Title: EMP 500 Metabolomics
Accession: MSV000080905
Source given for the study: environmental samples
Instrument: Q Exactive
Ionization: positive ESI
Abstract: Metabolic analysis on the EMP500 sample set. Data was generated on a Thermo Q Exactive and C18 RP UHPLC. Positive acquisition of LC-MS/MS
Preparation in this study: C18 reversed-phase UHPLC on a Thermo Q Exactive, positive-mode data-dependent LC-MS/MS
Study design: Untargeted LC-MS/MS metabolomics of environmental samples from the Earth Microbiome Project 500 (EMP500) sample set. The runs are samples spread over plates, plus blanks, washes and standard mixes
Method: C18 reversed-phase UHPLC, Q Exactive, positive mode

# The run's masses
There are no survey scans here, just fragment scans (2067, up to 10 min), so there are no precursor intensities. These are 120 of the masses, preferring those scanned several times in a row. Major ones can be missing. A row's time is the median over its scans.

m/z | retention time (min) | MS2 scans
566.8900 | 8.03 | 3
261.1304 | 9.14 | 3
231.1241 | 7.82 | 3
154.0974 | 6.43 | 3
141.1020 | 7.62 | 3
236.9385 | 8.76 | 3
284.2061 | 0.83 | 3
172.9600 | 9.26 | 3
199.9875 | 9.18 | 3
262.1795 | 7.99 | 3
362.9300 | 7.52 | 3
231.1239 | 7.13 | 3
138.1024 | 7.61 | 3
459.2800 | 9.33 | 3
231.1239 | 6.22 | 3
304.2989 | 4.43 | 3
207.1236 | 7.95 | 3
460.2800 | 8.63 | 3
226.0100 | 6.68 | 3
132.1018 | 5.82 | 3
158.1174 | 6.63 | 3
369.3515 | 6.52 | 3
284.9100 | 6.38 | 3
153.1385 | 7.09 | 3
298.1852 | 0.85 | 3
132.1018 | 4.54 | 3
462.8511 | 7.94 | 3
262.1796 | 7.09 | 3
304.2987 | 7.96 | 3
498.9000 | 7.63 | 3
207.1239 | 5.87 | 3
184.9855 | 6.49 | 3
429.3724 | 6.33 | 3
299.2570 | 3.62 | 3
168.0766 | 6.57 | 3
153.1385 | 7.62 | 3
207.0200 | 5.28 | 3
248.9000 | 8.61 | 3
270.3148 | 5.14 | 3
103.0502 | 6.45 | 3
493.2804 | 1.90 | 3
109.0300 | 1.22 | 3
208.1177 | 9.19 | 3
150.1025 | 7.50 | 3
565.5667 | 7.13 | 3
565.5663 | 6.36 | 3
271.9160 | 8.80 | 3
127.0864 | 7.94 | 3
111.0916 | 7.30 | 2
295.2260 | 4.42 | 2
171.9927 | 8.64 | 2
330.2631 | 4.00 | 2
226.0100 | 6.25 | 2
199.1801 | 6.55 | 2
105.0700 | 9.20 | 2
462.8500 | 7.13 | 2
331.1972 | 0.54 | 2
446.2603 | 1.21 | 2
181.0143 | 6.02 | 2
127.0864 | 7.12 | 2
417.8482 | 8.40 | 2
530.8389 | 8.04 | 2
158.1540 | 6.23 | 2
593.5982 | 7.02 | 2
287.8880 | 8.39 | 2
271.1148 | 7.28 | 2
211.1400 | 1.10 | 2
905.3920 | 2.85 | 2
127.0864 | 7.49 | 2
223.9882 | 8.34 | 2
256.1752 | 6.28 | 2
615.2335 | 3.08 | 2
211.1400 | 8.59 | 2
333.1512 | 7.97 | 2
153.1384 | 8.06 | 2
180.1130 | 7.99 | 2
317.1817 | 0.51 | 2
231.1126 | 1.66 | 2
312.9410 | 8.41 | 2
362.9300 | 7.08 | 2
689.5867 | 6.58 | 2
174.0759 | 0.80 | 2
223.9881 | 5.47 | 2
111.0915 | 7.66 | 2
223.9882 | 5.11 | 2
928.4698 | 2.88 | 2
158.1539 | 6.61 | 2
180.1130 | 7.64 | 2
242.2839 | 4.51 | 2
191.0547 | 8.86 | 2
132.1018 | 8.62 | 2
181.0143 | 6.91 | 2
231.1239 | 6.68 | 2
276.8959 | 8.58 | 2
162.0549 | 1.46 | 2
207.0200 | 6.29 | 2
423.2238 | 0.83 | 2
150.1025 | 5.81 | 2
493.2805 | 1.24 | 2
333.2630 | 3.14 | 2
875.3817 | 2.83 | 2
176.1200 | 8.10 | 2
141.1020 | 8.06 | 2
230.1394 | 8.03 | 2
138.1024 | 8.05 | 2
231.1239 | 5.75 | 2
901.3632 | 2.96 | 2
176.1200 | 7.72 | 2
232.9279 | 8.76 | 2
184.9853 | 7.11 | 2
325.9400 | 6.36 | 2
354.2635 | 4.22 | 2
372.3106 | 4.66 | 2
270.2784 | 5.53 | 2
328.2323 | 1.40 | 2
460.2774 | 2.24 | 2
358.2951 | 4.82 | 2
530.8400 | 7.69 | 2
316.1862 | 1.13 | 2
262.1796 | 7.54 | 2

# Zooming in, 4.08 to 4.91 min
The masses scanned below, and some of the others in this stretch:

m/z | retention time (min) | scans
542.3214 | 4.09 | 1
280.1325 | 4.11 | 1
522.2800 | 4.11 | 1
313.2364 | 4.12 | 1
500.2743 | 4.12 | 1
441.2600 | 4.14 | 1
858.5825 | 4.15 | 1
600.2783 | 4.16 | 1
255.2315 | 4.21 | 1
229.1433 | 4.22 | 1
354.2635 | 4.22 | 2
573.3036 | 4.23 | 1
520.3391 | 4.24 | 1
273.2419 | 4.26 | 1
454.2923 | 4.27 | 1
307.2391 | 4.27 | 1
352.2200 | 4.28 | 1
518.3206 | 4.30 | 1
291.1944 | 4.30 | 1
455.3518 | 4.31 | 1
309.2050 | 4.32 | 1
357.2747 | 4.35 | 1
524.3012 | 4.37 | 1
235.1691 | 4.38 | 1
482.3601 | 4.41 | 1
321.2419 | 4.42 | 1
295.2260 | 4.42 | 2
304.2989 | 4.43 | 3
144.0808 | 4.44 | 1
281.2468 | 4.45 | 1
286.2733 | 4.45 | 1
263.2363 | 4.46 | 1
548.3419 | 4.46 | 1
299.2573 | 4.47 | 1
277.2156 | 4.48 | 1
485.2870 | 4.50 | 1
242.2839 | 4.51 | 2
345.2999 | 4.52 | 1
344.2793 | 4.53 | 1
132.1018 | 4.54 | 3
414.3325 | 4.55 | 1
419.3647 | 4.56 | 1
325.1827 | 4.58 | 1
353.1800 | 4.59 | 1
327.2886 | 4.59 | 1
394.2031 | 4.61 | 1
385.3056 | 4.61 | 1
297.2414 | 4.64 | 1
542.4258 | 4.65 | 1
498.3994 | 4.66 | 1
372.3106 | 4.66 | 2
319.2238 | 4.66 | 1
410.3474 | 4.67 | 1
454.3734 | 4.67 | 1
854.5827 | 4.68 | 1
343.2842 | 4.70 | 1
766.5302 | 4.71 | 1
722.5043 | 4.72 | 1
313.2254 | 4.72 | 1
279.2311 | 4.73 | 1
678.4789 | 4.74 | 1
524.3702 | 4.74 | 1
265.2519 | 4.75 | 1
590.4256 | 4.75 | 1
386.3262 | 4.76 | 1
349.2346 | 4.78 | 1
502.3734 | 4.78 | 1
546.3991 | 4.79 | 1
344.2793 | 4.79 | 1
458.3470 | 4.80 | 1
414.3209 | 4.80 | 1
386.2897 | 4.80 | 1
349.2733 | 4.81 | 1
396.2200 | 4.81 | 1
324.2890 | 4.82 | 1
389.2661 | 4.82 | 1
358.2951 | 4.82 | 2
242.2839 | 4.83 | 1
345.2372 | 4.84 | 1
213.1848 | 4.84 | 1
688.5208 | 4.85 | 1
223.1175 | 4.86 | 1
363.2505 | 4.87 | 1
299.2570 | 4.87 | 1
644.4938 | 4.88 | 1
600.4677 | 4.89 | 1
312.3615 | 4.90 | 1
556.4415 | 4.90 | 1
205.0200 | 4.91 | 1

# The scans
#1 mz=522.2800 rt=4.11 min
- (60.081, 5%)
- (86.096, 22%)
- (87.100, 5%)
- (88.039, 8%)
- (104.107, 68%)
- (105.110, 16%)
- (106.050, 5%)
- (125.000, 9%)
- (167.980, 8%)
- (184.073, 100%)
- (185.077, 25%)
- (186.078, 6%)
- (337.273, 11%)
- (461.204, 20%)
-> Small ions: 106.050 C3H8NO3+, 104.107 C5H14NO+, 88.039 C3H6NO2+, 86.096 C5H12N+, 60.081 C3H10N+. Commonly read as 104.107 (choline), though other structures fit. Formula: undetermined. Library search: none.

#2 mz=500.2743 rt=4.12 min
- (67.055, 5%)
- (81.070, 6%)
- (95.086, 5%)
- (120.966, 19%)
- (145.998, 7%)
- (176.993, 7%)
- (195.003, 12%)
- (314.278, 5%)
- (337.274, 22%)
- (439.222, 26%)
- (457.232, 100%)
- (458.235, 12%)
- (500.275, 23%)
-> A weak lead: LPE 18:2, C23H44NO7P, [M+Na]+.
Peaks: 500.275 C23H44NNaO7P+ (precursor) | 457.232 C21H39NaO7P+ loss of C2H5N | 439.222 C21H37NaO6P+ loss of C2H7NO | 337.274 C21H37O3+ | 195.003 C3H9NaO6P+ | 176.993 C3H7NaO5P+ | 145.998 C2H6NNaO3P+ | 95.086 C7H11+ | 81.070 C6H9+ | 67.055 C5H7+

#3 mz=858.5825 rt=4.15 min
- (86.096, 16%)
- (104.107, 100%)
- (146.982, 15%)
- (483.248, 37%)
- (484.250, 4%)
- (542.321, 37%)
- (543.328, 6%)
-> Small ions: 104.107 C5H14NO+, 86.096 C5H12N+. Commonly read as 104.107 (choline), 86.096 (leucine or isoleucine immonium), though other structures fit. Formula: undetermined. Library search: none.

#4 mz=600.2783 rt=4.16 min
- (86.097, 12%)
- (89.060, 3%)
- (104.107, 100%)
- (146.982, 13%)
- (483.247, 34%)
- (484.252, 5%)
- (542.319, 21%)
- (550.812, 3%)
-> Small ions: 104.107 C5H14NO+, 86.097 C5H12N+. Commonly read as 104.107 (choline), though other structures fit. Formula: undetermined. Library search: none.

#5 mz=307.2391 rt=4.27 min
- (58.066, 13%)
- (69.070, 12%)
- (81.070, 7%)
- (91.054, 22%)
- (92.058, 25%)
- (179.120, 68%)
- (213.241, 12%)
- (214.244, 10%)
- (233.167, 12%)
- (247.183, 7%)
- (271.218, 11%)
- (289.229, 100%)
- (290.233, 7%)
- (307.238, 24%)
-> Neutral losses: H2O to 289.229, 2 H2O to 271.218. Small ions: 91.054 C7H7+, 81.070 C6H9+, 69.070 C5H9+, 58.066 C3H8N+. Commonly read as 91.054 (benzyl or tropylium), though other structures fit. Formula: undetermined. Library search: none.

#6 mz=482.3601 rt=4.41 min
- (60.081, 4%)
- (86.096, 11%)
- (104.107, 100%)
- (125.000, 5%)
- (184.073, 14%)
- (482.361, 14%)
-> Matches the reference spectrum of LPC O-16:0: C24H52NO6P, ion [M+H]+. The spectrum gives chain length, not branching or attachment site. Belongs to ether lysophosphatidylcholine.
Peaks: 482.361 C24H53NO6P+ (precursor) | 184.073 C5H15NO4P+ | 125.000 C2H6O4P+ | 104.107 C5H14NO+ | 86.096 C5H12N+ | 60.081 C3H10N+

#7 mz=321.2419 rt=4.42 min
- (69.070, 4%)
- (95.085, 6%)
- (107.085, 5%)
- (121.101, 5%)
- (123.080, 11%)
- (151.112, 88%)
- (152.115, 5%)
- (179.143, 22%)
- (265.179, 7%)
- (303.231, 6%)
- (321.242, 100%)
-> Composition C20H33O3+; not identified further.
Peaks: 321.242 C20H33O3+ (precursor) | 303.231 C20H31O2+ loss of H2O | 265.179 C16H25O3+ loss of C4H8 | 179.143 C12H19O+ | 151.112 C10H15O+ | 123.080 C8H11O+ | 121.101 C9H13+ | 107.085 C8H11+ | 95.085 C7H11+ | 69.070 C5H9+

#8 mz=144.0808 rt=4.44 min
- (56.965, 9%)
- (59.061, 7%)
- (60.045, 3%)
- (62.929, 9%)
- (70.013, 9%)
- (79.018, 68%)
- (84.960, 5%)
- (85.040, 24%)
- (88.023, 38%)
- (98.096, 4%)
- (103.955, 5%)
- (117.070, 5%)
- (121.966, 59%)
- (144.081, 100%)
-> Small ions: 117.070 C9H9+. Formula: undetermined. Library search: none.

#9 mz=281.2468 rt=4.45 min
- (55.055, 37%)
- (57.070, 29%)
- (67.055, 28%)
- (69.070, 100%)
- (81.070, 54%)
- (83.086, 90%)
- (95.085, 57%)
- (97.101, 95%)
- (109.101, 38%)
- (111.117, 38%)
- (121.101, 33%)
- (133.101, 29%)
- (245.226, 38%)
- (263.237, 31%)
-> Composition C18H33O2+; not identified further. Class: Fatty Acyls.
Peaks: 263.237 C18H31O+ loss of H2O | 245.226 C18H29+ loss of 2 H2O | 133.101 C10H13+ | 121.101 C9H13+ | 111.117 C8H15+ | 109.101 C8H13+ | 97.101 C7H13+ | 95.085 C7H11+ | 83.086 C6H11+ | 81.070 C6H9+ | 69.070 C5H9+ | 67.055 C5H7+ | 57.070 C4H9+ | 55.055 C4H7+

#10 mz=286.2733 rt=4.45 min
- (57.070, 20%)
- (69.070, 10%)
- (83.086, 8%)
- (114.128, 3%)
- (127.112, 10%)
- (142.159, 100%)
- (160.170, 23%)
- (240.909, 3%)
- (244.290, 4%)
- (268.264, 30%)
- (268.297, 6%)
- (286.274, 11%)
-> Ion C17H36NO2+, likely [M+H]+ of C17H35NO2; structure open.
Peaks: 286.274 C17H36NO2+ (precursor) | 268.264 C17H34NO+ loss of H2O | 160.170 C9H22NO+ | 142.159 C9H20N+ | 127.112 C8H15O+ | 83.086 C6H11+ | 69.070 C5H9+ | 57.070 C4H9+
Ranked candidates for C17H35NO2 [M+H]+: CCCCCCCC(=O)NCCCCCCCCCO (in silico): 0.06 | 9-aminononyl octanoate, CCCCCCCC(=O)OCCCCCCCCCN: 0.04 | other: 0.90

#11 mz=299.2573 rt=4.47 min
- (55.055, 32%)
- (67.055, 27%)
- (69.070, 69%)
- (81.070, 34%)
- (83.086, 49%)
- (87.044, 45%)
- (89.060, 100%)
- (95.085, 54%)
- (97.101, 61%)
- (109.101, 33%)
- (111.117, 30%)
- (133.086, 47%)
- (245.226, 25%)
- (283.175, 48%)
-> Composition C18H35O3+; not identified further.
Peaks: 245.226 C18H29+ loss of 3 H2O | 111.117 C8H15+ | 109.101 C8H13+ | 97.101 C7H13+ | 95.085 C7H11+ | 87.044 C4H7O2+ | 83.086 C6H11+ | 81.070 C6H9+ | 69.070 C5H9+ | 67.055 C5H7+ | 55.055 C4H7+

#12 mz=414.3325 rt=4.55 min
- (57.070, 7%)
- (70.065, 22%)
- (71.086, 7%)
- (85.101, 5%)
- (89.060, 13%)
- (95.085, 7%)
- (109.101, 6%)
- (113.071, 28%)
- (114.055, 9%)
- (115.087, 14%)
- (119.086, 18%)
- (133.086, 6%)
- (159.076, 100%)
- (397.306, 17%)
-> [M+H]+ of Citrulline-C16:0 (C22H43N3O4); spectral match. N(CCCC(NC(=O)CCCCCCCCCCCCCCC)C(=O)O)C(N)=O Chain isomers are possible.
Peaks: 397.306 C22H41N2O4+ loss of NH3 | 159.076 C6H11N2O3+ | 119.086 C9H11+ | 115.087 C5H11N2O+ | 114.055 C5H8NO2+ | 113.071 C5H9N2O+ | 109.101 C8H13+ | 95.085 C7H11+ | 85.101 C6H13+ | 71.086 C5H11+ | 70.065 C4H8N+ | 57.070 C4H9+

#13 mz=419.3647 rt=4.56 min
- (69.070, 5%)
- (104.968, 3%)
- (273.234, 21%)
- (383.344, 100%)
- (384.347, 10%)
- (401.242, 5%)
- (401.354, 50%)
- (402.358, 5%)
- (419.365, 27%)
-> Ion formula probably C24H52O3P+. Class: Fatty Acyls.
Peaks: 419.365 C24H52O3P+ (precursor) | 69.070 C5H9+

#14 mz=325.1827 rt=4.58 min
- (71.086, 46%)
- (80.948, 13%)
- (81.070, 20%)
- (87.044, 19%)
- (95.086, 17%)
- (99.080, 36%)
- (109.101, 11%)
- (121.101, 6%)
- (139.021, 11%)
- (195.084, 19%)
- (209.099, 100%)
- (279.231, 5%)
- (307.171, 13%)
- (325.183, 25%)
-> Ion C18H29O3S+, likely [M+H]+ of C18H28O3S; structure open.
Peaks: 325.183 C18H29O3S+ (precursor) | 307.171 C18H27O2S+ loss of H2O | 209.099 C12H17OS+ | 195.084 C11H15OS+ | 139.021 C7H7OS+ | 121.101 C9H13+ | 109.101 C8H13+ | 99.080 C6H11O+ | 95.086 C7H11+ | 87.044 C4H7O2+ | 81.070 C6H9+ | 71.086 C5H11+
Ranked candidates for C18H28O3S [M+H]+: CCCCCC(=O)c1ccc(CCCCCCCC(=O)O)s1 (in silico): 0.13 | other: 0.87

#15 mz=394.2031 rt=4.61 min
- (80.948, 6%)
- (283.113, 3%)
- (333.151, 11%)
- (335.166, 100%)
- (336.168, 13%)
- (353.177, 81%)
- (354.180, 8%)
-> Composition C15H33NNaO9+; not identified further. This ion alone may not settle the call.
Peaks: 335.166 C13H28NaO8+ loss of C2H5NO | 333.151 C13H26NaO8+ loss of C2H7NO

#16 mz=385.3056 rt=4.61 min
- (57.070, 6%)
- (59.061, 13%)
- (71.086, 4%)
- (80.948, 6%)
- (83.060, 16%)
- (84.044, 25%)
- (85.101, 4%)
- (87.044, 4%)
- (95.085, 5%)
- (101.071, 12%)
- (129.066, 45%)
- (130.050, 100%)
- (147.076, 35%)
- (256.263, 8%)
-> C21H40N2O4, seen as [M+H]+. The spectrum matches Gln-C16:0, CCCCCCCCCCCCCCCC(=O)NC(CCC(N)=O)C(=O)O (MSI level 2). Branching and double-bond position are not determined by this spectrum.
Peaks: 256.263 C16H34NO+ | 147.076 C5H11N2O3+ | 130.050 C5H8NO3+ | 129.066 C5H9N2O2+ | 101.071 C4H9N2O+ | 95.085 C7H11+ | 85.101 C6H13+ | 84.044 C4H6NO+ | 83.060 C4H7N2+

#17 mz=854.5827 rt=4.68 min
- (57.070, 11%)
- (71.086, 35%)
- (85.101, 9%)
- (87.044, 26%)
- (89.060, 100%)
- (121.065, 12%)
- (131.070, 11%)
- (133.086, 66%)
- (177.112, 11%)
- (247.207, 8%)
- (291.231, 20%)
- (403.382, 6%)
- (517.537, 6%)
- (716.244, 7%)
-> [M+NH4]+ of C43H80O15; a weak lead is CCCCCCCCCc1ccc(OCCOCCOCCOCCOCCOCCOCCOCCOCCOCCOCCOCCOCCOCCO)cc1 or something close to it.
Peaks: 517.537 C36H69O+ | 291.231 C19H31O2+ | 247.207 C17H27O+ | 177.112 C8H17O4+ | 133.086 C6H13O3+ | 131.070 C6H11O3+ | 121.065 C8H9O+ | 89.060 C4H9O2+ | 87.044 C4H7O2+ | 85.101 C6H13+ | 71.086 C5H11+ | 57.070 C4H9+
Ranked candidates for C43H80O15 [M+NH4]+: CCCCCCCCCc1ccc(OCCOCCOCCOCCOCCOCCOCCOCCOCCOCCOCCOCCOCCOCCO)cc1: 0.33 | CCC(C)CCC(CC)c1ccc(OCCOCCOCCOCCOCCOCCOCCOCCOCCOCCOCCOCCOCCOCCO)cc1: 0.06 | CCCCCCC(C)(C)c1ccc(OCCOCCOCCOCCOCCOCCOCCOCCOCCOCCOCCOCCOCCOCCO)cc1: 0.04 | other: 0.57

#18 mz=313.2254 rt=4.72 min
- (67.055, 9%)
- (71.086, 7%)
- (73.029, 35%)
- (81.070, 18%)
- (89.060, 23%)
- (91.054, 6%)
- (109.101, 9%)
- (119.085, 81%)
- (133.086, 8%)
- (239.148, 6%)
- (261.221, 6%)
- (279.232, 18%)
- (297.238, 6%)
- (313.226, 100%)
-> Small ions: 119.085 C9H11+, 109.101 C8H13+, 91.054 C7H7+, 89.060 C4H9O2+, 81.070 C6H9+, 73.029 C3H5O2+, 71.086 C5H11+, 67.055 C5H7+. Commonly read as 89.060 (polyethylene glycol unit), though other structures fit. Formula: undetermined. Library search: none.

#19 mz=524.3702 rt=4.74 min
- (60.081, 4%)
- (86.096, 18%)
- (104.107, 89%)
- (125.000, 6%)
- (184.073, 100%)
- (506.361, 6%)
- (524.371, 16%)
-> Level 3: LPC 18:0 | C26H54NO7P | [M+H]+. Branching and the place of the chain on the backbone are not determined.
Peaks: 524.371 C26H55NO7P+ (precursor) | 506.361 C26H53NO6P+ loss of H2O | 184.073 C5H15NO4P+ | 125.000 C2H6O4P+ | 104.107 C5H14NO+ | 86.096 C5H12N+

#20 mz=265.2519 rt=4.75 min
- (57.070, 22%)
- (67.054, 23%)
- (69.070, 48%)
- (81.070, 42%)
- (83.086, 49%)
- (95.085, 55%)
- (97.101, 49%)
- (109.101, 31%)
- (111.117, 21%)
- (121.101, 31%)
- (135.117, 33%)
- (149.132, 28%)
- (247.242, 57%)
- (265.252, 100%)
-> Composition C18H33O+; not identified further.
Peaks: 265.252 C18H33O+ (precursor) | 247.242 C18H31+ loss of H2O | 149.132 C11H17+ | 135.117 C10H15+ | 121.101 C9H13+ | 111.117 C8H15+ | 109.101 C8H13+ | 97.101 C7H13+ | 95.085 C7H11+ | 83.086 C6H11+ | 81.070 C6H9+ | 69.070 C5H9+ | 67.054 C5H7+ | 57.070 C4H9+

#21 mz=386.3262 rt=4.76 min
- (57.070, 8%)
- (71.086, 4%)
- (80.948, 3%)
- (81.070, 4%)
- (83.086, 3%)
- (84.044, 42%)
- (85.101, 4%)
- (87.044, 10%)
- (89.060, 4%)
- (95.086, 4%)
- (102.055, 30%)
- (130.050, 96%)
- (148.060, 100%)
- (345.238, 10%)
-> Composition C22H44NO4+; not identified further. Class: Carboxylic acids and derivatives.
Peaks: 148.060 C5H10NO4+ | 130.050 C5H8NO3+ | 102.055 C4H8NO2+ | 87.044 C4H7O2+ | 84.044 C4H6NO+ | 71.086 C5H11+ | 57.070 C4H9+

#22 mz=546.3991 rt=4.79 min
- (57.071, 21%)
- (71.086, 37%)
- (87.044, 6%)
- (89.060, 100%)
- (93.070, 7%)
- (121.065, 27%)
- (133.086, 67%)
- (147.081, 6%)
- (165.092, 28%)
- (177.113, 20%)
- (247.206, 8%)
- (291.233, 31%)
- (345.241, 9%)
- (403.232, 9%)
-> Ion C29H56NO8+, likely [M+NH4]+ of C29H52O8; structure open. Class: Phenol ethers.
Peaks: 403.232 C20H35O8+ | 247.206 C17H27O+ | 165.092 C10H13O2+ | 147.081 C10H11O+ | 121.065 C8H9O+ | 93.070 C7H9+ | 87.044 C4H7O2+ | 71.086 C5H11+ | 57.071 C4H9+
Ranked candidates for C29H52O8 [M+NH4]+: CCCCCCCCCc1ccc(OCCOCCOCCOCCOCCOCCOCCO)cc1: 0.49 | CCCCCCC(C)(C)c1ccc(OCCOCCOCCOCCOCCOCCOCCO)cc1: 0.06 | CCC(C)CCC(CC)c1ccc(OCCOCCOCCOCCOCCOCCOCCO)cc1: 0.05 | CC(C)CCCCCCc1ccc(OCCOCCOCCOCCOCCOCCOCCO)cc1: 0.03 | other: 0.37

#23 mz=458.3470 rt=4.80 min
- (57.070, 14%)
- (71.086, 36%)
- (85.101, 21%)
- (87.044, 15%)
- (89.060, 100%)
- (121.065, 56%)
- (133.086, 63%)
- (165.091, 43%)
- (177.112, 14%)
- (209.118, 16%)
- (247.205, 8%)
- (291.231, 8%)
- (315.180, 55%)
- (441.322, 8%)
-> Composition C25H48NO6+; not identified further. Class: Benzene and substituted derivatives.
Peaks: 441.322 C25H45O6+ loss of NH3 | 315.180 C16H27O6+ | 247.205 C17H27O+ | 209.118 C12H17O3+ | 165.091 C10H13O2+ | 121.065 C8H9O+ | 87.044 C4H7O2+ | 85.101 C6H13+ | 71.086 C5H11+ | 57.070 C4H9+

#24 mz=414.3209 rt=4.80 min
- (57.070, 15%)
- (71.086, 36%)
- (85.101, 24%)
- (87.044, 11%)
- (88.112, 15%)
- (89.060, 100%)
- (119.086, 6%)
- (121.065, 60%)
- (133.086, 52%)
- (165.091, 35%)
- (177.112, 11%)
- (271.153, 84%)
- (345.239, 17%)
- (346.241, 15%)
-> Composition C23H44NO5+; not identified further.
Peaks: 271.153 C14H23O5+ | 165.091 C10H13O2+ | 121.065 C8H9O+ | 119.086 C9H11+ | 87.044 C4H7O2+ | 85.101 C6H13+ | 71.086 C5H11+ | 57.070 C4H9+

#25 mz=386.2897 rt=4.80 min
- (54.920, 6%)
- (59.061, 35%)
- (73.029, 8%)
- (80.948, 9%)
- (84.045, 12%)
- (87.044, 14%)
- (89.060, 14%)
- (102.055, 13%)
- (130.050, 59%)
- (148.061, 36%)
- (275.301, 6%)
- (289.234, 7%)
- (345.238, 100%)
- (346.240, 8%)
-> Composition C21H40NO5+; not identified further.
Peaks: 148.061 C5H10NO4+ | 130.050 C5H8NO3+ | 102.055 C4H8NO2+ | 87.044 C4H7O2+ | 84.045 C4H6NO+ | 73.029 C3H5O2+

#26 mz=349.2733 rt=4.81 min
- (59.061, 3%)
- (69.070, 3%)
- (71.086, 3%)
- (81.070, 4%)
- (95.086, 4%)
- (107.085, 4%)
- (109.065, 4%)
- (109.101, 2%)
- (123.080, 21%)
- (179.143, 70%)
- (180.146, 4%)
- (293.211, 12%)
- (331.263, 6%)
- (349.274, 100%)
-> [M+H]+ of C22H36O3; a weak lead is 12,15-Epoxy-13,14-dimethyleicosa-10,12,14-trienoic acid, CCCCCc1oc(C=CCCCCCCCCC(=O)O)c(C)c1C or something close to it.
Peaks: 349.274 C22H37O3+ (precursor) | 331.263 C22H35O2+ loss of H2O | 293.211 C18H29O3+ loss of C4H8 | 179.143 C12H19O+ | 123.080 C8H11O+ | 109.065 C7H9O+ | 107.085 C8H11+ | 95.086 C7H11+ | 81.070 C6H9+ | 71.086 C5H11+ | 69.070 C5H9+

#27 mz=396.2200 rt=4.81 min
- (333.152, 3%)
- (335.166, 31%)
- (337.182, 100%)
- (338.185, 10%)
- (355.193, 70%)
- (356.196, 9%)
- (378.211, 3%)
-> Formula candidates: C21H34NO4S+ 0.90. If right, neutral C21H33NO4S, [M+H]+. If C21H34NO4S+: assigned ions: 355.193 C19H31O4S+, 337.182 C19H29O3S+, 335.166 C19H27O3S+. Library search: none.

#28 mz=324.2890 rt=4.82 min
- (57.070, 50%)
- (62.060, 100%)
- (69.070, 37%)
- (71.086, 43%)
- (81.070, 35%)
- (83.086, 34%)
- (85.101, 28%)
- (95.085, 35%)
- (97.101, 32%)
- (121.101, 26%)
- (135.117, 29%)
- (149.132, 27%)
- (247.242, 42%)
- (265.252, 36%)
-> Level 3: NAE 18:2 | C20H37NO2 | [M+H]+.
Peaks: 265.252 C18H33O+ loss of C2H5NO | 247.242 C18H31+ loss of C2H7NO2 | 149.132 C11H17+ | 135.117 C10H15+ | 121.101 C9H13+ | 97.101 C7H13+ | 95.085 C7H11+ | 85.101 C6H13+ | 83.086 C6H11+ | 81.070 C6H9+ | 71.086 C5H11+ | 69.070 C5H9+ | 62.060 C2H8NO+ | 57.070 C4H9+

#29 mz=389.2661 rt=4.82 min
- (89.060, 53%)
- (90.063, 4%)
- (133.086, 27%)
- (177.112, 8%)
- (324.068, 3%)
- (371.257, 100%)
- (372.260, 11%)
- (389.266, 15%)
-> Ion C22H38NaO4+, likely [M+Na]+ of C22H38O4; structure open. A better scan would help confirm this.
Peaks: 389.266 C22H38NaO4+ (precursor) | 371.257 C22H36NaO3+ loss of H2O
Ranked candidates for C22H38O4 [M+Na]+: C=CC(O)(CC=CC1C(O)CC(=O)C1CCCCCCCO)CCCC: 0.18 | CCCCCC(O)C=CC1C(CCCCCCC(=O)O)=C(CC)CC1O: 0.06 | 7-[2-(3-hydroxydec-1-enyl)-5-oxocyclopentyl]heptanoic acid, CCCCCCCC(O)C=CC1CCC(=O)C1CCCCCCC(=O)O: 0.05 | CCCCC(C)(O)CC=CC1C(O)CC(=O)C1CCCCCCC(C)=O: 0.04 | other: 0.67

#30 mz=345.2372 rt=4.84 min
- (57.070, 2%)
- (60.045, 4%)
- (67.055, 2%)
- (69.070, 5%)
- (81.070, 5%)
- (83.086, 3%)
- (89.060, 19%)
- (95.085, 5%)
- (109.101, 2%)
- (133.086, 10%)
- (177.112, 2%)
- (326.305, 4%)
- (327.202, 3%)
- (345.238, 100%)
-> Ion formula probably C17H33N2O5+. The call may need more than this one scan.
Peaks: 345.238 C17H33N2O5+ (precursor) | 109.101 C8H13+ | 95.085 C7H11+ | 83.086 C6H11+ | 81.070 C6H9+ | 69.070 C5H9+ | 67.055 C5H7+ | 60.045 C2H6NO+ | 57.070 C4H9+

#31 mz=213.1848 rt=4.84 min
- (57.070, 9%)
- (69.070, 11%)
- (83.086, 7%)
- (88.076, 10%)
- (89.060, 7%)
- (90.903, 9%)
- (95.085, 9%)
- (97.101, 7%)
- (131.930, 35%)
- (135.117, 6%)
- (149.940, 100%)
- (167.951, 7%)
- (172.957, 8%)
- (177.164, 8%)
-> Likely inorganic or metal-containing ion.

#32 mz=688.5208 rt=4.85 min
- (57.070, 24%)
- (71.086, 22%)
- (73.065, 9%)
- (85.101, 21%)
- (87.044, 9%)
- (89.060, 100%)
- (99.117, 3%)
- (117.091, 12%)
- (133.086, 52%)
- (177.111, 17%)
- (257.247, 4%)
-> [M+NH4]+ of C34H70O12; a weak lead is CCCCCCCCCCCCOCCOCCOCCOCCOCCOCCOCCOCCOCCOCCOCCO or something close to it. Class: Organooxygen compounds.
Peaks: 133.086 C6H13O3+ | 117.091 C6H13O2+ | 89.060 C4H9O2+ | 87.044 C4H7O2+ | 85.101 C6H13+ | 73.065 C4H9O+ | 71.086 C5H11+ | 57.070 C4H9+

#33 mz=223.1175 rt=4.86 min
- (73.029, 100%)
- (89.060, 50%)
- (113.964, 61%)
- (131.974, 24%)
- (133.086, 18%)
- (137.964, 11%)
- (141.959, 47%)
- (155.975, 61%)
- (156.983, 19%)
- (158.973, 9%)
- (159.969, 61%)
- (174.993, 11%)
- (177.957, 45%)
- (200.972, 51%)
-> Tentatively 2-[2-[2-(2-hydroxyethoxy)ethoxy]ethoxy]ethyl formate, O=COCCOCCOCCOCCO (C9H18O6, [M+H]+). Much of the strong signal is not assigned to this ion.

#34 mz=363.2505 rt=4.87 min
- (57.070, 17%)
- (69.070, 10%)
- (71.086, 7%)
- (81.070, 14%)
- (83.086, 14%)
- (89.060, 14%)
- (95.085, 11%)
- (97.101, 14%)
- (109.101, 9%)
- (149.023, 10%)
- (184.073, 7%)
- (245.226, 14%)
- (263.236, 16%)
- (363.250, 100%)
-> Small ions: 109.101 C8H13+, 97.101 C7H13+, 95.085 C7H11+, 89.060 C4H9O2+, 83.086 C6H11+, 81.070 C6H9+, 71.086 C5H11+, 69.070 C5H9+, 57.070 C4H9+. Commonly read as 89.060 (polyethylene glycol unit), though other structures fit. Formula: undetermined. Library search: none.

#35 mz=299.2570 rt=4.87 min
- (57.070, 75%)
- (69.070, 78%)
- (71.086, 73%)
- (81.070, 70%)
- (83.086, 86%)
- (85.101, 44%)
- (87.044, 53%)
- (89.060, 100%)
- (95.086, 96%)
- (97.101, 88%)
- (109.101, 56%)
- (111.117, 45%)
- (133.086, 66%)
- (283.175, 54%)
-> Ion C18H35O3+, likely [M+H]+ of C18H34O3; structure open.
Peaks: 111.117 C8H15+ | 109.101 C8H13+ | 97.101 C7H13+ | 95.086 C7H11+ | 87.044 C4H7O2+ | 85.101 C6H13+ | 83.086 C6H11+ | 81.070 C6H9+ | 71.086 C5H11+ | 69.070 C5H9+ | 57.070 C4H9+

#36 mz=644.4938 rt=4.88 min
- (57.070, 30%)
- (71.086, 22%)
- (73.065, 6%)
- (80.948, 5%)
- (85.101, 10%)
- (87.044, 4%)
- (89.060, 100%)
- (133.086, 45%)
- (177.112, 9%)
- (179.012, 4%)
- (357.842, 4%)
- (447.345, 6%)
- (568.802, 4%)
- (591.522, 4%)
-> [M+NH4]+ of C32H66O11; a weak lead is CCCCCCCCCCCCOCCOCCOCCOCCOCCOCCOCCOCCOCCOCCO or something close to it. Class: Organooxygen compounds.
Peaks: 177.112 C8H17O4+ | 133.086 C6H13O3+ | 89.060 C4H9O2+ | 87.044 C4H7O2+ | 85.101 C6H13+ | 73.065 C4H9O+ | 71.086 C5H11+ | 57.070 C4H9+

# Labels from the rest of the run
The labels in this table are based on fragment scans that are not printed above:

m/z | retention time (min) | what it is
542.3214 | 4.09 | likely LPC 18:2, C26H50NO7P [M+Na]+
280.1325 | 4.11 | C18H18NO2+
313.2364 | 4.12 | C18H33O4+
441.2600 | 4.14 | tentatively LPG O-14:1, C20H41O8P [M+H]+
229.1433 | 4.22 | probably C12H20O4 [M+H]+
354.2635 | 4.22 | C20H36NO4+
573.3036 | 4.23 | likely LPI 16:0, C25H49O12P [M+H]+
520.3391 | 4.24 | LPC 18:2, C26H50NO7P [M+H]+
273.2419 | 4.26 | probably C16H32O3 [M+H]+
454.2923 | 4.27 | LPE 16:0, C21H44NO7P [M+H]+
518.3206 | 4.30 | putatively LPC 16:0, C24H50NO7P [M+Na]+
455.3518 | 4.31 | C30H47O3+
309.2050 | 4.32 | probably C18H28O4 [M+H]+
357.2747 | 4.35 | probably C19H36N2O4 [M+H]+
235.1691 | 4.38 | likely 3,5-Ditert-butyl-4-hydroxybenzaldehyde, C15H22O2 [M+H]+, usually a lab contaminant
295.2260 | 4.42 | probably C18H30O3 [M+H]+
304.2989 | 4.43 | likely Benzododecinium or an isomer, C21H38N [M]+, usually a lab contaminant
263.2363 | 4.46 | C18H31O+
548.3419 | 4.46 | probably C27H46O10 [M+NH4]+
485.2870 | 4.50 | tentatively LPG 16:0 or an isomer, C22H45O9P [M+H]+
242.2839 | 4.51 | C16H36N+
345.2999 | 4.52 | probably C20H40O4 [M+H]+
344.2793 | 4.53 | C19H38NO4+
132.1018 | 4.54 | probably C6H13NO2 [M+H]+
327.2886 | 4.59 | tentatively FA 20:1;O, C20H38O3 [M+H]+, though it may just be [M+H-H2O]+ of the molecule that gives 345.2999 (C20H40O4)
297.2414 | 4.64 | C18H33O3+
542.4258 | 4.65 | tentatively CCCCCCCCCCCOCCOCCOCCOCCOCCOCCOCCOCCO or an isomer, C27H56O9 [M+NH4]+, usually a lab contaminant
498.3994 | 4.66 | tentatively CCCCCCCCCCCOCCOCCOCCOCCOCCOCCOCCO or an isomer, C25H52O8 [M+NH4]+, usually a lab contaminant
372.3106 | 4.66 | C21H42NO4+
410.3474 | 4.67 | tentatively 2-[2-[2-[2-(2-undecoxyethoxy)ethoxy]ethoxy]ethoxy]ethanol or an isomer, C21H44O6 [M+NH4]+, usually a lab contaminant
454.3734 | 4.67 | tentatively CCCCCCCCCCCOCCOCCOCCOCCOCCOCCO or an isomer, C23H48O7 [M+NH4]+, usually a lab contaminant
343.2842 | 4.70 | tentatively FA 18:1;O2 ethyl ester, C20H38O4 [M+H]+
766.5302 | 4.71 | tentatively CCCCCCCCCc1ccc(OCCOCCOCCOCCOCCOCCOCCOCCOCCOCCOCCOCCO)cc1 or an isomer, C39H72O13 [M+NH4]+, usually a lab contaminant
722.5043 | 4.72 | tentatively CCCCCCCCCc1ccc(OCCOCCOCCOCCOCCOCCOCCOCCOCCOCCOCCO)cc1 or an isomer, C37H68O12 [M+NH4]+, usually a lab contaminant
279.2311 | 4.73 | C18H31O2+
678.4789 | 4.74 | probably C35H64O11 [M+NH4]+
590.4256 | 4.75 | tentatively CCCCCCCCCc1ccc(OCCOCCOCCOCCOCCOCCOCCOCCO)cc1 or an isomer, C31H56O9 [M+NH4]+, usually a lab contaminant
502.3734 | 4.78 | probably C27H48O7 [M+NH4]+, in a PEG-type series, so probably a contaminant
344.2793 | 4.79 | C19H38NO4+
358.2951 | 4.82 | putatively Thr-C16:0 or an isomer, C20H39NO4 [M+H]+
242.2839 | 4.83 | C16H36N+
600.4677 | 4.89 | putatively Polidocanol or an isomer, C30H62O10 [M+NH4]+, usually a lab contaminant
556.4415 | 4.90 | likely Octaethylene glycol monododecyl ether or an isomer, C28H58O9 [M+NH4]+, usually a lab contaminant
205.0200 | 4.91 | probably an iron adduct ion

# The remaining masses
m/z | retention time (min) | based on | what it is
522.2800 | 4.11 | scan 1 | not assigned
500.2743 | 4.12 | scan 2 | tentatively LPE 18:2, C23H44NO7P [M+Na]+
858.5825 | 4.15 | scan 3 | not assigned
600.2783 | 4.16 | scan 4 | not assigned
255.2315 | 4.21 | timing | probably [M+H-H2O]+ of the molecule that gives 273.2419 (C16H32O3)
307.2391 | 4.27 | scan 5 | not assigned
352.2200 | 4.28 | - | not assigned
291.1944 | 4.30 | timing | probably [M+H-H2O]+ of the molecule that gives 309.2050 (C18H28O4)
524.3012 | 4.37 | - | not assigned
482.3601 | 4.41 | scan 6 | putatively LPC O-16:0, C24H52NO6P [M+H]+
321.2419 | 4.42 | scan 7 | C20H33O3+
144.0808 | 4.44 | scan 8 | not assigned
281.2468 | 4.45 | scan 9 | C18H33O2+
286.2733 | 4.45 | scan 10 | probably C17H35NO2 [M+H]+
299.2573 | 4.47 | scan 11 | C18H35O3+
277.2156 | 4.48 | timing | probably [M+H-H2O]+ of the molecule that gives 295.2260 (C18H30O3)
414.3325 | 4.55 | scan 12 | putatively Citrulline-C16:0 or an isomer, C22H43N3O4 [M+H]+
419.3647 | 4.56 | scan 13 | tentatively C24H52O3P+
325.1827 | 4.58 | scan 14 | probably C18H28O3S [M+H]+
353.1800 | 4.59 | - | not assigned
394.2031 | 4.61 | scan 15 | probably C15H33NNaO9+
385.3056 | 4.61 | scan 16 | putatively Gln-C16:0 or an isomer, C21H40N2O4 [M+H]+
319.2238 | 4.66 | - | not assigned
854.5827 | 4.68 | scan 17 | tentatively CCCCCCCCCc1ccc(OCCOCCOCCOCCOCCOCCOCCOCCOCCOCCOCCOCCOCCOCCO)cc1 or an isomer, C43H80O15 [M+NH4]+, usually a lab contaminant
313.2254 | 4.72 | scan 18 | not assigned
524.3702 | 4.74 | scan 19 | LPC 18:0, C26H54NO7P [M+H]+
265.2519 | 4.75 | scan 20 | C18H33O+
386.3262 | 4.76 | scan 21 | C22H44NO4+
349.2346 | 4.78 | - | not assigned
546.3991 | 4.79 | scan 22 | probably C29H52O8 [M+NH4]+, in a PEG-type series, so probably a contaminant
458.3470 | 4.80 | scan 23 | C25H48NO6+, in a PEG-type series, so probably a contaminant
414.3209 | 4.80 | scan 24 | C23H44NO5+, in a PEG-type series, so probably a contaminant
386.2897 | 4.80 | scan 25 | C21H40NO5+
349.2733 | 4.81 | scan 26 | tentatively 12,15-Epoxy-13,14-dimethyleicosa-10,12,14-trienoic acid or an isomer, C22H36O3 [M+H]+
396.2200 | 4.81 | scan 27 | not assigned
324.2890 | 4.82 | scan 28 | NAE 18:2, C20H37NO2 [M+H]+
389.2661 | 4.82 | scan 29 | probably C22H38O4 [M+Na]+
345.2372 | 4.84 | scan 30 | tentatively C17H33N2O5+
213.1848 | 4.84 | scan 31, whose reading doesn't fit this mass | not assigned
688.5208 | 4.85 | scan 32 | tentatively CCCCCCCCCCCCOCCOCCOCCOCCOCCOCCOCCOCCOCCOCCOCCO or an isomer, C34H70O12 [M+NH4]+, usually a lab contaminant
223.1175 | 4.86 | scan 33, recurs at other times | tentatively 2-[2-[2-(2-hydroxyethoxy)ethoxy]ethoxy]ethyl formate, C9H18O6 [M+H]+ (the spectrum may be mixed), usually a lab contaminant (perhaps background, or a peak's tail)
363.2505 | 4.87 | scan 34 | not assigned
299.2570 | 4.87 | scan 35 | probably C18H34O3 [M+H]+
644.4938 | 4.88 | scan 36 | tentatively CCCCCCCCCCCCOCCOCCOCCOCCOCCOCCOCCOCCOCCOCCO or an isomer, C32H66O11 [M+NH4]+, usually a lab contaminant
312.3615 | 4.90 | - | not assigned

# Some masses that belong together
- At 4.26 min, 2 masses probably come from one molecule, C16H32O3: 273.2419 [M+H]+ and 255.2315 [M+H-H2O]+.
- At 4.32 min, 2 masses probably come from one molecule, C18H28O4: 309.2050 [M+H]+ and 291.1944 [M+H-H2O]+.
- At 4.42 min, 2 masses probably come from one molecule, C18H30O3: 295.2260 [M+H]+ and 277.2156 [M+H-H2O]+.